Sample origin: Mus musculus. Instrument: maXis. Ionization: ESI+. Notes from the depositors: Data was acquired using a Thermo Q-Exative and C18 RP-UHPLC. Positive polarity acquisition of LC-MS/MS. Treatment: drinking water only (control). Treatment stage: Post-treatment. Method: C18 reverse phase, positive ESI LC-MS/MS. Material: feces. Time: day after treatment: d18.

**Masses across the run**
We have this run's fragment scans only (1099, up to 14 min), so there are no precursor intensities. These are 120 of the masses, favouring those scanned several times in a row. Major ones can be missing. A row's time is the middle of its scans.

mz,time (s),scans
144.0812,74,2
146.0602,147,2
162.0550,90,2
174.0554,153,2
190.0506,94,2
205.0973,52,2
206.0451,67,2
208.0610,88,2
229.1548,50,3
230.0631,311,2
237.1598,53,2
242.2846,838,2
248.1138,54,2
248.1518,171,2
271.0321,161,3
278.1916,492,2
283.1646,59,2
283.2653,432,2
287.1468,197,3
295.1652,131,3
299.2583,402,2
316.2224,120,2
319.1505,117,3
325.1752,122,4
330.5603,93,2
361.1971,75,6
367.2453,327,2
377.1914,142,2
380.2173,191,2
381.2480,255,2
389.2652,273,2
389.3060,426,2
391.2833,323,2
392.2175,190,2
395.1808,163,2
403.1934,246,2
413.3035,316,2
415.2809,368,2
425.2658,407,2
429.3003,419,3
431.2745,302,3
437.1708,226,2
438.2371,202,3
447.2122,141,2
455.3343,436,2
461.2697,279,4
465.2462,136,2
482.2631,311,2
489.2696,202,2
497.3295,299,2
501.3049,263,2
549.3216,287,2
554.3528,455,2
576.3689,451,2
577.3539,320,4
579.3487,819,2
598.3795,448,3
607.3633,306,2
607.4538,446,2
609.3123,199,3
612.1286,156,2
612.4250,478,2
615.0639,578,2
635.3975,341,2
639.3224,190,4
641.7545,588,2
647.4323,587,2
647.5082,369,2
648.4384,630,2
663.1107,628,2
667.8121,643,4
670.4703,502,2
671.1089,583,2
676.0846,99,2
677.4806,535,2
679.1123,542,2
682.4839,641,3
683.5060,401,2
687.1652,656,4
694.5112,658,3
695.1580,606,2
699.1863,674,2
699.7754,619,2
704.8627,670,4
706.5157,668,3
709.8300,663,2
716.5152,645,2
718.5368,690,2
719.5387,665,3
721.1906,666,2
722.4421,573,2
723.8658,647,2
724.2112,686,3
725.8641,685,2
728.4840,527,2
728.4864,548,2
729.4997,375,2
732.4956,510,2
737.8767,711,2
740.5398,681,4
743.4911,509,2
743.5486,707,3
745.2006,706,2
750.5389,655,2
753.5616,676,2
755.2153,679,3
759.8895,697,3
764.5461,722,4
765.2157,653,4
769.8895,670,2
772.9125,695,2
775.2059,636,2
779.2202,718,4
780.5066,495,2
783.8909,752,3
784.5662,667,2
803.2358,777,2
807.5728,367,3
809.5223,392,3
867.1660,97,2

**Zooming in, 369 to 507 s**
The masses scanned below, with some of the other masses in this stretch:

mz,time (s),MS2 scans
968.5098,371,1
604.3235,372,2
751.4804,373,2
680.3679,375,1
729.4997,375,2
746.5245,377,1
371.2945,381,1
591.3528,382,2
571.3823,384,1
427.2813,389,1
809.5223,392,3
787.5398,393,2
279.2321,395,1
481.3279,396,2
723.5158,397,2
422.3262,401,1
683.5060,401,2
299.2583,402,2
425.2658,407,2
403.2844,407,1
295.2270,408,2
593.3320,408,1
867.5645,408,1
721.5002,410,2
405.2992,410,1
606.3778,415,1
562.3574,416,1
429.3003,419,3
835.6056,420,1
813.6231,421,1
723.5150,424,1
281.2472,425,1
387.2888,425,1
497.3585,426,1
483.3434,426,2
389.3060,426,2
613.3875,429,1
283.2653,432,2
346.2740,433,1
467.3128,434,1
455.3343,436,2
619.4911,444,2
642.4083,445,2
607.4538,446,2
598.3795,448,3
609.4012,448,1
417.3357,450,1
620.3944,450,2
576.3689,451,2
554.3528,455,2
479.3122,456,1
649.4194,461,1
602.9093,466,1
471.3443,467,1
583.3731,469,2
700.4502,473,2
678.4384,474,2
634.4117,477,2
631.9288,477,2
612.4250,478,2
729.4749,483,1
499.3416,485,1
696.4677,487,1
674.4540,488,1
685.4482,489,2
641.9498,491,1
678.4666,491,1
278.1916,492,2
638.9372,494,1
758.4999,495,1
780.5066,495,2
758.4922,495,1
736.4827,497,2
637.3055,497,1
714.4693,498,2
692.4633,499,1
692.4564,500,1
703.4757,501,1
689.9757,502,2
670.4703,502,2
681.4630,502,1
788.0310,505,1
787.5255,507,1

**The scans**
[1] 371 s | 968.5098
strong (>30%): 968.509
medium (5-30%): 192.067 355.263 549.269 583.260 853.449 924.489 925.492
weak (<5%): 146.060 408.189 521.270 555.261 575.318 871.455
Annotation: Ion formula probably C50H71N7NaO11+. Estimated probability 0.53.
Fragment ions: m/z 146.060 C9H8NO+; m/z 968.509 C50H71N7NaO11+ (precursor)

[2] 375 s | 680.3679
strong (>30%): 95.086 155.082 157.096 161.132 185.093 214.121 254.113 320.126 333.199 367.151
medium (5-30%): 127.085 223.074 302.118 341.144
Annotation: By mass alone: 161.132 C12H17+, 95.086 C7H11+.

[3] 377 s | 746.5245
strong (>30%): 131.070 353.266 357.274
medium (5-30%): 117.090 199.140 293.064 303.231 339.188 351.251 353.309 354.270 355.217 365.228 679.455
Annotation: Ion formula probably C36H76NO14+. Another ion of the same compound would help confirm this. Estimated probability 0.73.
Fragment ions: m/z 117.090 C6H13O2+; m/z 131.070 C6H11O3+; m/z 293.064 C14H13O7+; m/z 303.231 C20H31O2+; m/z 351.251 C21H35O4+; m/z 353.266 C21H37O4+; m/z 679.455 C35H67O12+

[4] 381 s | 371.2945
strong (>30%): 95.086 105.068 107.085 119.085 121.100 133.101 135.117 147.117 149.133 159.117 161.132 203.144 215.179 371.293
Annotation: The ion is C25H39O2+. Estimated probability 1.00. Class: Steroids and steroid derivatives.
Fragment ions: m/z 95.086 C7H11+; m/z 105.068 C8H9+; m/z 107.085 C8H11+; m/z 119.085 C9H11+; m/z 121.100 C9H13+; m/z 133.101 C10H13+; m/z 135.117 C10H15+; m/z 147.117 C11H15+; m/z 149.133 C11H17+; m/z 159.117 C12H15+; m/z 161.132 C12H17+; m/z 203.144 C14H19O+ (loss of C11H20O); m/z 215.179 C16H23+ (loss of C9H16O2); m/z 371.293 C25H39O2+ (precursor)

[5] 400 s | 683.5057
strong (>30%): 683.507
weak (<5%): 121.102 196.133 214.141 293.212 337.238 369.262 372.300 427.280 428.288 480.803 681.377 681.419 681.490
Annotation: By mass alone: 121.102 C9H13+.

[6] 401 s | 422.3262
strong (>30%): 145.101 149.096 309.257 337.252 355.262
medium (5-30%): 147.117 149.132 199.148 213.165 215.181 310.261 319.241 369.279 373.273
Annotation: Likely methyl (3alpha)-3-hydroxy-12-oxocholan-24-oate, COC(=O)CCC(C)C1CCC2C3CCC4CC(O)CCC4(C)C3CC(=O)C12C or a close isomer (C25H40O4, [M+NH4]+). Estimated probability 0.85. Class: Steroids and steroid derivatives.
Possible structures for C25H40O4 [M+NH4]+ (probability): methyl (3alpha)-3-hydroxy-12-oxocholan-24-oate, COC(=O)CCC(C)C1CCC2C3CCC4CC(O)CCC4(C)C3CC(=O)C12C (27%); COC1CCC2(C)C(CCC3C2CC(=O)C2(C)C(C(C)CCC(=O)O)CCC32)C1 (16%); COC(=O)CCC(C)C1CCC2C3CCC4CCCCC4(C)C3C(O)C(=O)C12C (4%); other (53%)
Fragment ions: m/z 145.101 C11H13+; m/z 147.117 C11H15+; m/z 149.096 C10H13O+; m/z 149.132 C11H17+; m/z 199.148 C15H19+; m/z 213.165 C16H21+; m/z 215.181 C16H23+; m/z 309.257 C23H33+; m/z 319.241 C24H31+; m/z 337.252 C24H33O+; m/z 355.262 C24H35O2+; m/z 369.279 C25H37O2+ (loss of 2 H2O + NH3); m/z 373.273 C24H37O3+

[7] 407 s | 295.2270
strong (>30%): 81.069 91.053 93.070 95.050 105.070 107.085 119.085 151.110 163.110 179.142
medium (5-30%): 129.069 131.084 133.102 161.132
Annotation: The ion is C18H31O3+. Estimated probability 1.00.
Fragment ions: m/z 81.069 C6H9+; m/z 91.053 C7H7+; m/z 93.070 C7H9+; m/z 95.050 C6H7O+; m/z 105.070 C8H9+ (loss of C10H22O3); m/z 107.085 C8H11+ (loss of C10H20O3); m/z 119.085 C9H11+ (loss of C9H20O3); m/z 129.069 C10H9+; m/z 131.084 C10H11+; m/z 133.102 C10H13+ (loss of C8H18O3); m/z 151.110 C10H15O+ (loss of C8H16O2); m/z 161.132 C12H17+ (loss of C6H14O3); m/z 163.110 C11H15O+ (loss of C7H16O2); m/z 179.142 C12H19O+ (loss of C6H12O2)

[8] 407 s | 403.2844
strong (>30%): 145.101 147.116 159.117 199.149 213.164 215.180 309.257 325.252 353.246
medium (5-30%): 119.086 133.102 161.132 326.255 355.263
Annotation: The ion is C25H39O4+. Estimated probability 0.97. Class: Steroids and steroid derivatives.
Fragment ions: m/z 119.086 C9H11+; m/z 133.102 C10H13+; m/z 145.101 C11H13+; m/z 147.116 C11H15+; m/z 159.117 C12H15+; m/z 161.132 C12H17+; m/z 199.149 C15H19+; m/z 213.164 C16H21+ (loss of C9H18O4); m/z 215.180 C16H23+ (loss of C9H16O4); m/z 309.257 C23H33+ (loss of C2H6O4); m/z 325.252 C23H33O+ (loss of C2H6O3); m/z 353.246 C24H33O2+; m/z 355.263 C24H35O2+ (loss of CH4O2)

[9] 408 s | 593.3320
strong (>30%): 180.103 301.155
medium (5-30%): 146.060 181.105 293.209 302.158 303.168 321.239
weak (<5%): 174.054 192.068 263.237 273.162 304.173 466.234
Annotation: C33H45N4O6+; most likely C33H44N4O6 as [M+H]+. No structure assigned. Estimated probability 0.95. Class: Tetrapyrroles and derivatives.
Possible structures for C33H44N4O6 [M+H]+ (probability): Urobilinogen, CCC1=C(C)C(Cc2[nH]c(Cc3[nH]c(CC4NC(=O)C(C)=C4CC)c(C)c3CCC(=O)O)c(CCC(=O)O)c2C)NC1=O (45%); other (55%)
Fragment ions: m/z 146.060 C9H8NO+; m/z 174.054 C10H8NO2+; m/z 180.103 C10H14NO2+; m/z 263.237 C18H31O+; m/z 293.209 C18H29O3+; m/z 301.155 C17H21N2O3+

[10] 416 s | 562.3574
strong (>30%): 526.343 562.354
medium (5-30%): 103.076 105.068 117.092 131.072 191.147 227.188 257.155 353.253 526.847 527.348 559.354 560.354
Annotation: No annotation.

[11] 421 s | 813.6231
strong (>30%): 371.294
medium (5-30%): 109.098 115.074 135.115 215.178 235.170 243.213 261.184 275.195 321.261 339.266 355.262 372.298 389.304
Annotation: The ion is C50H85O8+. Estimated probability 1.00. Class: Steroids and steroid derivatives.
Possible structures for C25H42O4 [2M+H]+ (probability): COC(=O)CCC(C)C1CCC2C3CC(O)C4CC(O)CCC4(C)C3CCC12C (21%); COC(=O)CCC(C)C1CCC2C3C(O)CC4CC(O)CCC4(C)C3CCC12C (14%); Methyl Deoxycholate, COC(=O)CCC(C)C1CCC2C3CCC4CC(O)CCC4(C)C3CC(O)C12C (4%); COC(=O)CCC(C)C1CCC2C3CCC4CC(O)CCC4(C)C3C(O)CC12C (4%); COC(=O)CCC(C)C1CCC2C3CCC4(O)CC(O)CCC4(C)C3CCC12C (3%); other (54%)
Fragment ions: m/z 115.074 C6H11O2+; m/z 135.115 C10H15+; m/z 215.178 C16H23+; m/z 235.170 C15H23O2+; m/z 261.184 C17H25O2+; m/z 321.261 C17H37O5+; m/z 339.266 C24H35O+; m/z 355.262 C24H35O2+; m/z 371.294 C25H39O2+; m/z 389.304 C25H41O3+

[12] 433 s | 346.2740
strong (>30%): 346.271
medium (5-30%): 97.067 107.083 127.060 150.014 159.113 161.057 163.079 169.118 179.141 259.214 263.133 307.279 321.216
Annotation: Ion formula probably C20H37NNaO2+. Another ion of the same compound would help confirm this.

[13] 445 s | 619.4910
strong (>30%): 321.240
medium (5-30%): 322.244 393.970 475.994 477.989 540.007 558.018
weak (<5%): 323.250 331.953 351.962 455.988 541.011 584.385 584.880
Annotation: The ion is C36H68NaO6+. Estimated probability 0.90.

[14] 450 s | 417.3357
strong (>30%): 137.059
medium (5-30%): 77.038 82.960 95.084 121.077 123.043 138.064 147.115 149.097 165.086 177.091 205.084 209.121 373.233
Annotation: The ion is C27H45O3+. Estimated probability 0.92.
Fragment ions: m/z 77.038 C6H5+; m/z 123.043 C7H7O2+; m/z 137.059 C8H9O2+; m/z 149.097 C10H13O+; m/z 177.091 C11H13O2+; m/z 205.084 C12H13O3+

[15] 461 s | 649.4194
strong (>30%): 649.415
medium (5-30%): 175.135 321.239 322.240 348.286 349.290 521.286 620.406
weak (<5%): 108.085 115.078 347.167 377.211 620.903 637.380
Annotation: Not annotated.

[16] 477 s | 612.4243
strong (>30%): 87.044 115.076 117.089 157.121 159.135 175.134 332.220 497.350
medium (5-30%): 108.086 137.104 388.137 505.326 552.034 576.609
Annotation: By mass alone: 115.076 C6H11O2+, 87.044 C4H7O2+.

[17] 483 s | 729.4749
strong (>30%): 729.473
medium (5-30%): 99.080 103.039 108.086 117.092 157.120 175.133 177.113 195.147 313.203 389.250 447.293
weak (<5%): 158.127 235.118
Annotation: By mass alone: 117.092 C6H13O2+, 103.039 C4H7O3+.

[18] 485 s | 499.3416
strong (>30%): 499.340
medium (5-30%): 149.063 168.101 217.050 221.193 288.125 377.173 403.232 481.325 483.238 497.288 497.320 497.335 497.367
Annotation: Ion formula probably C24H52O8P+. The call may need more than this one scan.

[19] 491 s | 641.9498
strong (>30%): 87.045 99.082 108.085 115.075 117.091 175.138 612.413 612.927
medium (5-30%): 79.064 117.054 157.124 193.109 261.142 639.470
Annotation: By mass alone: 117.054 C5H9O3+, 87.045 C4H7O2+.

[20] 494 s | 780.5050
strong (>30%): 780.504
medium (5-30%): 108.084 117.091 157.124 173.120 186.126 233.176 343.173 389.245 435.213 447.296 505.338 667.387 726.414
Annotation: No annotation.

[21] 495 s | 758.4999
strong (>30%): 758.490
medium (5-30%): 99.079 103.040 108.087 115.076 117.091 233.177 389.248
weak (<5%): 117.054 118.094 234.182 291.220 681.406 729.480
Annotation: By mass alone: 117.054 C5H9O3+, 115.076 C6H11O2+.

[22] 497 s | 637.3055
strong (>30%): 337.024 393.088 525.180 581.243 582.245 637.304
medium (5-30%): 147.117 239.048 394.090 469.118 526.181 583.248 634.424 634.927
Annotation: Ion formula probably C33H51O8P2+. Estimated probability 0.58.
Possible structures for C33H50O8P2 [M+H]+ (probability): CC(C)(C)c1ccc(OP2(=O)OCC3(CO2)COP(=O)(Oc2ccc(C(C)(C)C)cc2C(C)(C)C)OC3)c(C(C)(C)C)c1 (47%); other (53%)
Fragment ions: m/z 147.117 C11H15+; m/z 393.088 C15H23O8P2+; m/z 469.118 C21H27O8P2+ (loss of C12H24); m/z 525.180 C25H35O8P2+ (loss of C8H16); m/z 581.243 C29H43O8P2+ (loss of C4H8); m/z 637.304 C33H51O8P2+ (precursor)

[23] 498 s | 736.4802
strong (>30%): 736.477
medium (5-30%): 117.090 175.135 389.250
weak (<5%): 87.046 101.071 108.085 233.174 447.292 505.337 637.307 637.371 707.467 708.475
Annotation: By mass alone: 101.071 C4H9N2O+.

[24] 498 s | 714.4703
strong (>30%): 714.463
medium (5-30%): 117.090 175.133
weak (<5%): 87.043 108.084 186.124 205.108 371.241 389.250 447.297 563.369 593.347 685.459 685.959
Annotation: By mass alone: 87.043 C4H7O2+.

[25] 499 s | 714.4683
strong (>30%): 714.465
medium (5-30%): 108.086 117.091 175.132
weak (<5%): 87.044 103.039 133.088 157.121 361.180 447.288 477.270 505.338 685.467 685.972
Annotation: By mass alone: 117.091 C6H13O2+, 87.044 C4H7O2+.

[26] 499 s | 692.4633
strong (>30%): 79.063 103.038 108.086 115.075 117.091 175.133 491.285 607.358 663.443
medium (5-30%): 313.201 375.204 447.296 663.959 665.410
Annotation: By mass alone: 103.038 C4H7O3+.

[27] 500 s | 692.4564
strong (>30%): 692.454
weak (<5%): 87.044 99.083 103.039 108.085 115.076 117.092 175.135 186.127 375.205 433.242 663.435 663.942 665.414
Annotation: By mass alone: 115.076 C6H11O2+, 103.039 C4H7O3+, 87.044 C4H7O2+.

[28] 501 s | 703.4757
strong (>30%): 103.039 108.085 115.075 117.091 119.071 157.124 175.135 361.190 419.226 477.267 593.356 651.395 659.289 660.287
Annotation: By mass alone: 117.091 C6H13O2+, 103.039 C4H7O3+.

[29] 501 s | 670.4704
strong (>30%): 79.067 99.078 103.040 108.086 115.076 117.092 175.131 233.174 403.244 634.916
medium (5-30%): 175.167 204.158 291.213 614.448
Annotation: By mass alone: 117.092 C6H13O2+.

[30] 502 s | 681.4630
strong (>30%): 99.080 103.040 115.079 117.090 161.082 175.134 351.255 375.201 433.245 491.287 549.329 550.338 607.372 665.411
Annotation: Not annotated.

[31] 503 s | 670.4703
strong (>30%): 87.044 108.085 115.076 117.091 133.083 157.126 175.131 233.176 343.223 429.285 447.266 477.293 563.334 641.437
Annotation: By mass alone: 115.076 C6H11O2+, 87.044 C4H7O2+.

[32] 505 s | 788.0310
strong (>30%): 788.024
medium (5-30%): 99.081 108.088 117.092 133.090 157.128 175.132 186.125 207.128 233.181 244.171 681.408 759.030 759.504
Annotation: By mass alone: 99.081 C6H11O+.

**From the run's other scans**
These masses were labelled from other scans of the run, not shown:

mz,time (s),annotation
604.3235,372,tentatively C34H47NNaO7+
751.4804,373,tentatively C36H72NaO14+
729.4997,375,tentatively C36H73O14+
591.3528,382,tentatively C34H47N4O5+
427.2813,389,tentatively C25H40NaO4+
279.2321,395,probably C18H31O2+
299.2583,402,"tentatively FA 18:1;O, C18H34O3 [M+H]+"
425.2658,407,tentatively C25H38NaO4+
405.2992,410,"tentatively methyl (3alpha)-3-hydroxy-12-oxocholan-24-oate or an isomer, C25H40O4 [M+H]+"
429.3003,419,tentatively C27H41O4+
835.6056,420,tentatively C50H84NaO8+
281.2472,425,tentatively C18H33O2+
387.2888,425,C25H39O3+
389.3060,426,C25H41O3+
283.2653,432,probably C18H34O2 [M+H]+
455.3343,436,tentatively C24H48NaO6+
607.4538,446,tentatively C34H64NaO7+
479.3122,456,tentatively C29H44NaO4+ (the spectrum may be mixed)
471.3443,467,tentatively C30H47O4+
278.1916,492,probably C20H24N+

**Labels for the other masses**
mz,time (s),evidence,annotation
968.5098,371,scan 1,tentatively C50H71N7NaO11+
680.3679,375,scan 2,unassigned
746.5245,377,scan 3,tentatively C36H76NO14+
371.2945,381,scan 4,C25H39O2+
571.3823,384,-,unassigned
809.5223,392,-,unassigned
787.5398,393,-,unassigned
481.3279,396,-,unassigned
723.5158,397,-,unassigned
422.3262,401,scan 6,"likely methyl (3alpha)-3-hydroxy-12-oxocholan-24-oate or an isomer, C25H40O4 [M+NH4]+"
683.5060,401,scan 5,unassigned
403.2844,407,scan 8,C25H39O4+
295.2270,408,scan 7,C18H31O3+
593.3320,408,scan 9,probably C33H44N4O6 [M+H]+
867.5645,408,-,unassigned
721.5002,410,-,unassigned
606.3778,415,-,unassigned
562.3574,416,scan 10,unassigned
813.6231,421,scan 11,C50H85O8+
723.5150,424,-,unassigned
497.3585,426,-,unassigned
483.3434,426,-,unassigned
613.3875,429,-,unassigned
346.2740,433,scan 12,tentatively C20H37NNaO2+
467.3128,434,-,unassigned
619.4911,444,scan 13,C36H68NaO6+
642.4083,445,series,"probably a PEG-type polymer or detergent, in a series with steps of C2H4O"
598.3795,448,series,"probably a PEG-type polymer or detergent, in a series with steps of C2H4O"
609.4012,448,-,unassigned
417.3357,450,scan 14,C27H45O3+
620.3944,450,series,"probably a PEG-type polymer or detergent, in a series with steps of C2H4O"
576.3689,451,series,"probably a PEG-type polymer or detergent, in a series with steps of C2H4O"
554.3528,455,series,"probably a PEG-type polymer or detergent, in a series with steps of C2H4O"
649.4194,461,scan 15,unassigned
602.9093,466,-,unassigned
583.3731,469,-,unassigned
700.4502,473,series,"probably a PEG-type polymer or detergent, in a series with steps of C2H4O"
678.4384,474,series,"probably a PEG-type polymer or detergent, in a series with steps of C2H4O"
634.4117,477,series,"probably a PEG-type polymer or detergent, in a series with steps of C2H4O"
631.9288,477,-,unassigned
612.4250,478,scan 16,unassigned
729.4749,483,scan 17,unassigned
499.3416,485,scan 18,tentatively C24H52O8P+
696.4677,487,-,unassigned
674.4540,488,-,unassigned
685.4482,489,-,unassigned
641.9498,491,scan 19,unassigned
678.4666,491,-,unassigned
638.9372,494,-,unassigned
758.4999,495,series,"probably a PEG-type polymer or detergent, in a series with steps of C2H4O"
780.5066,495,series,"probably a PEG-type polymer or detergent, in a series with steps of C2H4O"
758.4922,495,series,"probably a PEG-type polymer or detergent, in a series with steps of C2H4O"
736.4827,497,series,"probably a PEG-type polymer or detergent, in a series with steps of C2H4O"
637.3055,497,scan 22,tentatively C33H51O8P2+
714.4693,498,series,"probably a PEG-type polymer or detergent, in a series with steps of C2H4O"
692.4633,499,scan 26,unassigned
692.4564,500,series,"probably a PEG-type polymer or detergent, in a series with steps of C2H4O"
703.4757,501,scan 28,unassigned
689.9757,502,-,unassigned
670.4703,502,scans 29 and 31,unassigned
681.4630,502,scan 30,unassigned
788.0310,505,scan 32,unassigned
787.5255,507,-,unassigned